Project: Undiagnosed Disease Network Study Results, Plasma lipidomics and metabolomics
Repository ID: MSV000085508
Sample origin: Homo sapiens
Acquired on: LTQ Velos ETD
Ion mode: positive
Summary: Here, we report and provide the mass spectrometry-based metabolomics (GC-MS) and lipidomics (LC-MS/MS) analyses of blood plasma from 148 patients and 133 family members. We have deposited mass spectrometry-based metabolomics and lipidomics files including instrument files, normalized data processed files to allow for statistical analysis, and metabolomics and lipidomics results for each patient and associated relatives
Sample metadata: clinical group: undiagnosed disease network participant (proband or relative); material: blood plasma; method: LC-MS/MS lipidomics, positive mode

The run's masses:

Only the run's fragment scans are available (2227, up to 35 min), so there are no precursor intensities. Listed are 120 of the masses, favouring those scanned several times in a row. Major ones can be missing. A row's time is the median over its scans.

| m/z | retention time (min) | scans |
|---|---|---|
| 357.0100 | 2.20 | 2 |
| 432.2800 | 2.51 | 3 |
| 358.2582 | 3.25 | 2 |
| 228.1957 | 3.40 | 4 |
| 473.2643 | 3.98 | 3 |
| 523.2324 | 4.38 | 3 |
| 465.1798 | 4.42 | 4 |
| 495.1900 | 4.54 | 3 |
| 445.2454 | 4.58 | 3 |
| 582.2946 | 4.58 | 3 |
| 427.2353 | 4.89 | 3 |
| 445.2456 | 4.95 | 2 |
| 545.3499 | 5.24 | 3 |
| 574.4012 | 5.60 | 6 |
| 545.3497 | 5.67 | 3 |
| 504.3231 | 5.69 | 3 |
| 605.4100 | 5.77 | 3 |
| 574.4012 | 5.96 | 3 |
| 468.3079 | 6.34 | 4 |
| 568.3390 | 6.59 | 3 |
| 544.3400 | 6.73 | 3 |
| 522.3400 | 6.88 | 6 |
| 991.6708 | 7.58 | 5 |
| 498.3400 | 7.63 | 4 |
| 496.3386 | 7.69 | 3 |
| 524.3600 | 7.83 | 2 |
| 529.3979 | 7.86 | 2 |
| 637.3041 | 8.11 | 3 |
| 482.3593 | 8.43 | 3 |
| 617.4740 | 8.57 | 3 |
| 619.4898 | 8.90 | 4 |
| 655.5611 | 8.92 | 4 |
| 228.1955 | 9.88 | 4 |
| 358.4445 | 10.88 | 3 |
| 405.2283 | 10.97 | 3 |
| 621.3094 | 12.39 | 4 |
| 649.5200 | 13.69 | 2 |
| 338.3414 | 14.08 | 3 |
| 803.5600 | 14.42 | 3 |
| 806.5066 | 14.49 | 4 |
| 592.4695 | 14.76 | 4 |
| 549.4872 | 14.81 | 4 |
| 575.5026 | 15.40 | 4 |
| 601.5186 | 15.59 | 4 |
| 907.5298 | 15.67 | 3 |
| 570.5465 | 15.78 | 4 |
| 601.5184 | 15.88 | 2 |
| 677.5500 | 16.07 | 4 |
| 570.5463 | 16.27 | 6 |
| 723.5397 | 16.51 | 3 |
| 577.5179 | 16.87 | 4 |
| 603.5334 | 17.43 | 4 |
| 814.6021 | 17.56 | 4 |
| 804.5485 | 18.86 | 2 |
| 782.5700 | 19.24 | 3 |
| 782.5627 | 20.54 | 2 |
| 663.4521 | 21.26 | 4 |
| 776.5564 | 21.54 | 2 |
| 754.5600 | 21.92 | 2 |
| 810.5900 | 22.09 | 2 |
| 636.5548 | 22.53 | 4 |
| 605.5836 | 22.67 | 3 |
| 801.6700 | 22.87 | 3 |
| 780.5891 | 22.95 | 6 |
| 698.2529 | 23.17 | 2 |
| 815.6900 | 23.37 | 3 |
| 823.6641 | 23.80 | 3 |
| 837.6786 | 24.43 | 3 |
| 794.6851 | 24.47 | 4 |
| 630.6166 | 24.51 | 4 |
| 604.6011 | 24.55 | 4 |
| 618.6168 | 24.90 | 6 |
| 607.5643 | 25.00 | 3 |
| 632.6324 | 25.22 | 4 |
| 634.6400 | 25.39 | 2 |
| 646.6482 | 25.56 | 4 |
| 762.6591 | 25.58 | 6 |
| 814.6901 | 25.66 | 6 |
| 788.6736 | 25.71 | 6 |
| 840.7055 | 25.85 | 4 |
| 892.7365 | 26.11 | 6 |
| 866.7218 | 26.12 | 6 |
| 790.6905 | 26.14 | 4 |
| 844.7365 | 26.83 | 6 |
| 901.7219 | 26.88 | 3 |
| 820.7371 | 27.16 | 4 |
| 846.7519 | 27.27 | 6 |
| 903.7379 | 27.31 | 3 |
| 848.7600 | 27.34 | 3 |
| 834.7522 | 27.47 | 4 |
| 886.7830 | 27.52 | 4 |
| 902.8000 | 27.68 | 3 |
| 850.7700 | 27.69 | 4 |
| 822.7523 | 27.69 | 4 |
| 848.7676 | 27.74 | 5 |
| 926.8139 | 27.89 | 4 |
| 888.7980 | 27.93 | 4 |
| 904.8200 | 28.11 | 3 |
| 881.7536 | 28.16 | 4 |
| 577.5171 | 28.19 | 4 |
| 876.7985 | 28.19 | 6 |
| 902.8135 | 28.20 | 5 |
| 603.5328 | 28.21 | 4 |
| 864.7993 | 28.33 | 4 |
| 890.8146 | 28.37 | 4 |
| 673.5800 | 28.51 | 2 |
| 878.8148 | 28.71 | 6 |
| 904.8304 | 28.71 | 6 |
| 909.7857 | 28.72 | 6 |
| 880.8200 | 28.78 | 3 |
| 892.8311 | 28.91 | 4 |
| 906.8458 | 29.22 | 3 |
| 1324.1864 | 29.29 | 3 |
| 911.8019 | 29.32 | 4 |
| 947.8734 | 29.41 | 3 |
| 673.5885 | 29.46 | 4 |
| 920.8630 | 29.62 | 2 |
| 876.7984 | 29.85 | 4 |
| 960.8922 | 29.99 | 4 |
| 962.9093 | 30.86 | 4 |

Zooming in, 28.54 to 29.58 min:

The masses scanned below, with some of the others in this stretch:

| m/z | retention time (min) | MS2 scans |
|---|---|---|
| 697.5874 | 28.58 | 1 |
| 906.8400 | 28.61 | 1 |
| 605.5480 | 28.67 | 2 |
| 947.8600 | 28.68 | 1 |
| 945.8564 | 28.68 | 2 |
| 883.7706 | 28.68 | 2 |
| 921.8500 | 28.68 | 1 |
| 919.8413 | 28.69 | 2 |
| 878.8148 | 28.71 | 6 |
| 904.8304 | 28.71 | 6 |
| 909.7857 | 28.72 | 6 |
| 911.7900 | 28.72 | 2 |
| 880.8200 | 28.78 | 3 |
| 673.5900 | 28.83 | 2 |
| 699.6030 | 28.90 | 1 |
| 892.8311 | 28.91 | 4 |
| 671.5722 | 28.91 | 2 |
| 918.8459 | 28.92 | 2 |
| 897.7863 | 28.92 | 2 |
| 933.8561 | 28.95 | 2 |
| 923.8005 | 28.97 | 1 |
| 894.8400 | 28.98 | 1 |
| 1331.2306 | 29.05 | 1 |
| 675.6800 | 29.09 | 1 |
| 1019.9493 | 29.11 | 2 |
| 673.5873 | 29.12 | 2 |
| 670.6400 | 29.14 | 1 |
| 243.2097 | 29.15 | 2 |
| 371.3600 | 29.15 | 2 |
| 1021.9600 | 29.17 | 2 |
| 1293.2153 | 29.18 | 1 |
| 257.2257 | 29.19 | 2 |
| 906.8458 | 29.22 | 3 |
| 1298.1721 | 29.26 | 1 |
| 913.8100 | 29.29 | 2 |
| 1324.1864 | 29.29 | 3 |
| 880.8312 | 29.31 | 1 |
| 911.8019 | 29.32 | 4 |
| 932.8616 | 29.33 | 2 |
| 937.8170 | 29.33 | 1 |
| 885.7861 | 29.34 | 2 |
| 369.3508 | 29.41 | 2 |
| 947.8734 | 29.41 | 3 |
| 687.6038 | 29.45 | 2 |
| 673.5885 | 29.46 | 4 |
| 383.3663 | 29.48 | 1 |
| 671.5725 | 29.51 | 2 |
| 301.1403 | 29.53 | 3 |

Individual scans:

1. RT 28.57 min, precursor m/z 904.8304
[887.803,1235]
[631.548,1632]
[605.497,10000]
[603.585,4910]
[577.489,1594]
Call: Ion formula C57H110NO6+; adduct and structure open. This scan alone may not settle the call.

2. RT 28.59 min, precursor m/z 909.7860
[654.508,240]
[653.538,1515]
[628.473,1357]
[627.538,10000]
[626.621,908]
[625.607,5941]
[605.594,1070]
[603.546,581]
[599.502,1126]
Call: Ion formula C57H106NaO6+; adduct and structure open. This scan alone may not settle the call.

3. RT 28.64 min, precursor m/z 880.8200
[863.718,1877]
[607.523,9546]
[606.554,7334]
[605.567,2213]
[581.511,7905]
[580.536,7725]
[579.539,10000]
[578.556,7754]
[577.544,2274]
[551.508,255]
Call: Tentative composition C55H108NO6+. The selected precursor is its M+2 isotope peak.

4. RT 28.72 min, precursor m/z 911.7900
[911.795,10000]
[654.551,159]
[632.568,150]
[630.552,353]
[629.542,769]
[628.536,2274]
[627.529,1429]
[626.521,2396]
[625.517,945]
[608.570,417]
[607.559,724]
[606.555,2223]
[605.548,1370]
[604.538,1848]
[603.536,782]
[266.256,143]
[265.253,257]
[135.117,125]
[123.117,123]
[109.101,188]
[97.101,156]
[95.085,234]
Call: Tentative composition C57H106NaO6+. (p = 0.82) Class: Glycerolipids. The selected precursor is its M+2 isotope peak.

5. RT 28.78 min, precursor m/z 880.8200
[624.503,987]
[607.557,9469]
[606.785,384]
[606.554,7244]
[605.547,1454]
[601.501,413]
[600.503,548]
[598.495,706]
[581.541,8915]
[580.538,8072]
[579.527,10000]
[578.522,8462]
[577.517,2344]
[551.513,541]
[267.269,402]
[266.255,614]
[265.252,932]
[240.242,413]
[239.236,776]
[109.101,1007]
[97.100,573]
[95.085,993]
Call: Ion formula C55H108NO6+; adduct and structure open. The selected precursor is its M+2 isotope peak.

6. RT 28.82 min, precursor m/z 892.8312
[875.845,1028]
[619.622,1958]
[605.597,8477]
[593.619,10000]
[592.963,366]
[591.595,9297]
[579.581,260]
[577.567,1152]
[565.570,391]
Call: Tentative composition C56H110NO6+.

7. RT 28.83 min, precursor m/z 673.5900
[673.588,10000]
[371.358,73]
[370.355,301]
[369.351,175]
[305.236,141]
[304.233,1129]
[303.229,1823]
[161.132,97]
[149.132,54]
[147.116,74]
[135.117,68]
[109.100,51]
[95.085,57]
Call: Tentative composition C45H78NaO2+. This scan alone may not settle the call. (p = 0.62).
Annotated peaks:
- 161.132: C12H17+
- 303.229: C18H32NaO2+
- 369.351: C27H45+
- 673.588: C45H78NaO2+ (precursor)

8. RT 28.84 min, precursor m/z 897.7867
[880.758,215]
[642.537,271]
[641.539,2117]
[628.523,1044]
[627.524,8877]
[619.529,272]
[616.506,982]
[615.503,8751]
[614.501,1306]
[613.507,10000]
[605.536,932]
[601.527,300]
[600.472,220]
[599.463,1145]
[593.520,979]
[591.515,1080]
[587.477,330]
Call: Tentative composition C56H106NaO6+. This scan alone may not settle the call.

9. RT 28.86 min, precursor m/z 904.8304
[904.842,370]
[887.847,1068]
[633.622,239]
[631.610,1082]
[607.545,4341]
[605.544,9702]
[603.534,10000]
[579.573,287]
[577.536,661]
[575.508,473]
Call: Tentative composition C57H110NO6+. This scan alone may not settle the call. Some main peaks are unassigned, so the spectrum may be mixed.

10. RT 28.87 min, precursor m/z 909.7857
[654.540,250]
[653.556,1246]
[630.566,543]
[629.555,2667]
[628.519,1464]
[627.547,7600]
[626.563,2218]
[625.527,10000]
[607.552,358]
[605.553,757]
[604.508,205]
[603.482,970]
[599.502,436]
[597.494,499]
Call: Ion formula C57H106NaO6+; adduct and structure open. This scan alone may not settle the call.

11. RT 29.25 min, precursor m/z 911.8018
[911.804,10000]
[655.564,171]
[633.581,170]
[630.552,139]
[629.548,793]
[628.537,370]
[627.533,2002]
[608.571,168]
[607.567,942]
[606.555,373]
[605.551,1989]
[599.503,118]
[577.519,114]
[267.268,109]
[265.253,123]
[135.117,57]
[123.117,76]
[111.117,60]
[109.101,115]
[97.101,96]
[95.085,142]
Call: C57H108NaO6+; most likely C57H108O6 as [M+Na]+. No structure assigned. (p = 0.87). Class: Glycerolipids.
Annotated peaks:
- 95.085: C7H11+
- 97.101: C7H13+
- 109.101: C8H13+
- 265.253: C18H33O+
- 267.268: C18H35O+
- 577.519: C37H69O4+
- 599.503: C37H68NaO4+
- 605.551: C39H73O4+
- 607.567: C39H75O4+
- 627.533: C39H72NaO4+
- 655.564: C41H76NaO4+
- 911.804: C57H108NaO6+ (precursor)

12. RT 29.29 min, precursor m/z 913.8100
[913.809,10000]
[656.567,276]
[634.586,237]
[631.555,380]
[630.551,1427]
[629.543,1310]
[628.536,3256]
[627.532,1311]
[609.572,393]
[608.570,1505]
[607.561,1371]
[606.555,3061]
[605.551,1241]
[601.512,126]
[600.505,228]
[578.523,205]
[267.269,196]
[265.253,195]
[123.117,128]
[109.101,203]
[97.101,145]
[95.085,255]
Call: Small ions: 109.101 C8H13+, 95.085 C7H11+. No confident formula. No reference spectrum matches.

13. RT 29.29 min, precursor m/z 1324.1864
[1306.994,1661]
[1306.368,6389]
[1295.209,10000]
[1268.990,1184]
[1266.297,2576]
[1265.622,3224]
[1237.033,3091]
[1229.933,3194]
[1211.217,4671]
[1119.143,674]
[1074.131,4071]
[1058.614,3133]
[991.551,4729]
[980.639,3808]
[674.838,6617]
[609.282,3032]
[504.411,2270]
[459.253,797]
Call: Ion formula C90H156NaO4+; adduct and structure open. This ion alone may not settle the call. Some main peaks are unassigned, so the spectrum may be mixed.

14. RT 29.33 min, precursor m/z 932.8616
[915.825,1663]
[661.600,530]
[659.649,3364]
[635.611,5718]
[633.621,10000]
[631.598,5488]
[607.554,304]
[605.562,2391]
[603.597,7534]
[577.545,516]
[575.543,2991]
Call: Tentative composition C59H114NO6+.

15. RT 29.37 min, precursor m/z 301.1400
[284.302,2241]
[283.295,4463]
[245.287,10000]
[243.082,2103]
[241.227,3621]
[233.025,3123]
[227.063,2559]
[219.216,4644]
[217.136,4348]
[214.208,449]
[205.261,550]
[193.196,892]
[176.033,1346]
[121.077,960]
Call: Tentative composition C16H22NaO4+. This scan alone may not settle the call. Some main peaks are unassigned, so the spectrum may be mixed.

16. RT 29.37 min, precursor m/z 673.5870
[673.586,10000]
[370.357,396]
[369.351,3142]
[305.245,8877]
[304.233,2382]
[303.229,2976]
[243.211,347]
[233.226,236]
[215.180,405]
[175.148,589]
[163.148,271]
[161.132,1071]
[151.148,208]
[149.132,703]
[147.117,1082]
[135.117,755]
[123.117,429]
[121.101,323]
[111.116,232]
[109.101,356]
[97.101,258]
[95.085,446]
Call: A weak lead: CE 18:1, C45H78O2, [M+Na]+. (p = 0.51).
Annotated peaks:
- 95.085: C7H11+
- 109.101: C8H13+
- 123.117: C9H15+
- 135.117: C10H15+
- 147.117: C11H15+
- 149.132: C11H17+
- 161.132: C12H17+
- 175.148: C13H19+
- 215.180: C16H23+
- 303.229: C18H32NaO2+
- 305.245: C18H34NaO2+
- 369.351: C27H45+
- 673.586: C45H78NaO2+ (precursor)

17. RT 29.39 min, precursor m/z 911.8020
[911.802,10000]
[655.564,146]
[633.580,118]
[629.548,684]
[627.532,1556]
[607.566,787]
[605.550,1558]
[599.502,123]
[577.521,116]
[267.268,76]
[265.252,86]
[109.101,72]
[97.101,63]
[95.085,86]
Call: C57H108NaO6+; most likely C57H108O6 as [M+Na]+. No structure assigned. (p = 0.85). Class: Glycerolipids.
Annotated peaks:
- 95.085: C7H11+
- 97.101: C7H13+
- 109.101: C8H13+
- 265.252: C18H33O+
- 267.268: C18H35O+
- 577.521: C37H69O4+
- 599.502: C37H68NaO4+
- 607.566: C39H75O4+
- 627.532: C39H72NaO4+
- 655.564: C41H76NaO4+
- 911.802: C57H108NaO6+ (precursor)

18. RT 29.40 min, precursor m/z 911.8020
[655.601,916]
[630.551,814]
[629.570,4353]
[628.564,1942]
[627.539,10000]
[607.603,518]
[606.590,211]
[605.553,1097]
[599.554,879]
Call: Ion formula C57H108NaO6+; adduct and structure open. This scan alone may not settle the call.

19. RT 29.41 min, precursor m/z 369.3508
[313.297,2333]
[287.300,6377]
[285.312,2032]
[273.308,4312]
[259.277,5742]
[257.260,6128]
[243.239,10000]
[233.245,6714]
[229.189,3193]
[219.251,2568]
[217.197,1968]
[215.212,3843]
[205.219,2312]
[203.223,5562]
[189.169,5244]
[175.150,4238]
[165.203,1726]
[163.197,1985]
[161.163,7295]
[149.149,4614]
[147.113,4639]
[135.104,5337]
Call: Tentative composition C27H45+. This scan alone may not settle the call. Some main peaks are unassigned, so the spectrum may be mixed.

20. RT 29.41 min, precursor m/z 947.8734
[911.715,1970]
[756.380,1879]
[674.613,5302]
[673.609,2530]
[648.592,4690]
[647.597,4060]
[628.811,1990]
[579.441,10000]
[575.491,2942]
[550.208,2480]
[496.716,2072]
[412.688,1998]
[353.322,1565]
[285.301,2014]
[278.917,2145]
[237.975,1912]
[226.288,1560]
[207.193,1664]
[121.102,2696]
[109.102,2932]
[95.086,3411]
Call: Tentative composition C59H115N2O6+. This scan alone may not settle the call.

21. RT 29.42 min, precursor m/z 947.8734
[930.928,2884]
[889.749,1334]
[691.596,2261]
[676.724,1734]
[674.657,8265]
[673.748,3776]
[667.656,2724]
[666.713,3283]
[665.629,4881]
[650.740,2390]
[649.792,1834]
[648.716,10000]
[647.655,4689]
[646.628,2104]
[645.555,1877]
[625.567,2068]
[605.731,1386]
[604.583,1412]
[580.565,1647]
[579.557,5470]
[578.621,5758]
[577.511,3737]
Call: Tentative composition C59H115N2O6+. This scan alone may not settle the call. (p = 0.74).
Annotated peaks:
- 578.621: C39H80NO+
- 580.565: C37H74NO3+
- 666.713: C44H92NO2+
- 667.656: C43H87O4+
- 691.596: C42H79N2O5+

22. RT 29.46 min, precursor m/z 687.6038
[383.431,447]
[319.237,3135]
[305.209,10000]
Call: Tentative composition C46H80NaO2+. This scan alone may not settle the call. Some main peaks are unassigned, so the spectrum may be mixed.

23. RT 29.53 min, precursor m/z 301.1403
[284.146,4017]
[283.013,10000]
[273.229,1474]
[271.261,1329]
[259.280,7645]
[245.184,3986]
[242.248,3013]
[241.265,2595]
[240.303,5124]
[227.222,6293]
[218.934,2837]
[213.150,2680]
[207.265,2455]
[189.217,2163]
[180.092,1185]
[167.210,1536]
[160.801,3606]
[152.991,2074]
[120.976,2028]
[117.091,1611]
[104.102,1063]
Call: Tentative composition C16H22NaO4+. This scan alone may not settle the call. Some main peaks are unassigned, so the spectrum may be mixed.

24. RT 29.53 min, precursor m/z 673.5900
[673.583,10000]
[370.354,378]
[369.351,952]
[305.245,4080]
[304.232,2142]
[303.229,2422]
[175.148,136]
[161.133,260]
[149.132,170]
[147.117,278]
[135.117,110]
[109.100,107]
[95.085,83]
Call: Small ions: 161.133 C12H17+, 147.117 C11H15+. No confident formula. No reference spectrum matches.

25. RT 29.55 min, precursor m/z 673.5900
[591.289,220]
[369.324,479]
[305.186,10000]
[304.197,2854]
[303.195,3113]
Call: C45H78NaO2+; most likely C45H78O2 as [M+Na]+. No structure assigned. (p = 0.90). Class: Steroids and steroid derivatives. This scan alone may not settle the call.
Annotated peaks:
- 305.186: C20H26NaO+

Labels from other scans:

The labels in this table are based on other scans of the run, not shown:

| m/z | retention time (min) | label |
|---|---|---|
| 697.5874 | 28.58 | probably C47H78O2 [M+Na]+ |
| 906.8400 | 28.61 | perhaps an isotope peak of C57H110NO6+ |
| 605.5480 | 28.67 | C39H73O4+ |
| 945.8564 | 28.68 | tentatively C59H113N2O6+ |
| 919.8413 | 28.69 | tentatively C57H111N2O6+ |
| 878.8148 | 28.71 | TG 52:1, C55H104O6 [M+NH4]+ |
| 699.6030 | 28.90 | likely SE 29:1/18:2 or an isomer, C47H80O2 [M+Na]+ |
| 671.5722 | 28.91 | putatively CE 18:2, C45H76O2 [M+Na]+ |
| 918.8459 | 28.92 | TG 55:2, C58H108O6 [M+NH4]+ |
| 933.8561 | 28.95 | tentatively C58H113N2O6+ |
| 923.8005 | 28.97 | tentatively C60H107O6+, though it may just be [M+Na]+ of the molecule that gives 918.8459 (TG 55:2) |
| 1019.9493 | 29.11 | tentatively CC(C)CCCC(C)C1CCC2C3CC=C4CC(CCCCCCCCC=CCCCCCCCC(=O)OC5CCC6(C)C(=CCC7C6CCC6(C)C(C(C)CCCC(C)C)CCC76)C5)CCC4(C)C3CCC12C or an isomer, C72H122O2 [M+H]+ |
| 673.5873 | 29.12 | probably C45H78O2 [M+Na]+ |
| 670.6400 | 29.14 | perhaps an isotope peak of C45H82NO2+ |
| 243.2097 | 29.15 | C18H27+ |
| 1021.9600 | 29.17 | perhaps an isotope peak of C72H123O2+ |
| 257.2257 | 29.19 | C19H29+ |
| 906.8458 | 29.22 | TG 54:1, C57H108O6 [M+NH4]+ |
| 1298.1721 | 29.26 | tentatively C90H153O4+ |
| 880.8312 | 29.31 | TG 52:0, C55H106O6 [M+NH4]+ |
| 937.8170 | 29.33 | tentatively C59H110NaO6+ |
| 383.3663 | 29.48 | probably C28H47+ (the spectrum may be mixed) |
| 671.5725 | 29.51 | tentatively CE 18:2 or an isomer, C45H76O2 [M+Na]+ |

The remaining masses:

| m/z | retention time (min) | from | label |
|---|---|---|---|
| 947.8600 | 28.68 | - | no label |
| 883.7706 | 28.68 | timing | probably [M+Na]+ of the molecule that gives 878.8148 (TG 52:1) |
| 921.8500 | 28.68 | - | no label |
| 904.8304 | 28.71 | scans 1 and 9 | probably C57H110NO6+ |
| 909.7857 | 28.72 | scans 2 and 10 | probably C57H106NaO6+ |
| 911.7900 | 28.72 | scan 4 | perhaps an isotope peak of C57H106NaO6+ |
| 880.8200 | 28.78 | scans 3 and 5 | perhaps an isotope peak of C55H108NO6+ |
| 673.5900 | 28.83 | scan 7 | tentatively C45H78NaO2+ |
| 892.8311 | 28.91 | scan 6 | tentatively C56H110NO6+ |
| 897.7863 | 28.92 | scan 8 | tentatively C56H106NaO6+ |
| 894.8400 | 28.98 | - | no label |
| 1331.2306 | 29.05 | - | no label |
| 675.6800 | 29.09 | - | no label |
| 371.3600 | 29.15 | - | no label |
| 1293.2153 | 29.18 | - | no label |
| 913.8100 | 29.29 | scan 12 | no label |
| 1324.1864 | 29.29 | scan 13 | probably C90H156NaO4+ (the spectrum may be mixed) |
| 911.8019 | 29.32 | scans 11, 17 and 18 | probably C57H108O6 [M+Na]+ |
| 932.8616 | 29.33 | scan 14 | tentatively C59H114NO6+ |
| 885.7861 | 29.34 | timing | probably [M+Na]+ of the molecule that gives 880.8312 (TG 52:0) |
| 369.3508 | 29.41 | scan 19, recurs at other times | tentatively C27H45+ (the spectrum may be mixed) (perhaps background, or a peak's tail) |
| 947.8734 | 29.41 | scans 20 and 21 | tentatively C59H115N2O6+ |
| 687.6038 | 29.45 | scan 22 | tentatively C46H80NaO2+ (the spectrum may be mixed) |
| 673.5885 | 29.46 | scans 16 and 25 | tentatively CE 18:1, C45H78O2 [M+Na]+ |
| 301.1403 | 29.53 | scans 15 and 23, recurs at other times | tentatively C16H22NaO4+ (the spectrum may be mixed) (perhaps background, or a peak's tail) |

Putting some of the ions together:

- At 28.71 min, 2 masses probably come from one molecule, TG 52:1 (C55H104O6): 878.8148 [M+NH4]+ and 883.7706 [M+Na]+.
- At 29.31 min, 2 masses probably come from one molecule, TG 52:0 (C55H106O6): 880.8312 [M+NH4]+ and 885.7861 [M+Na]+.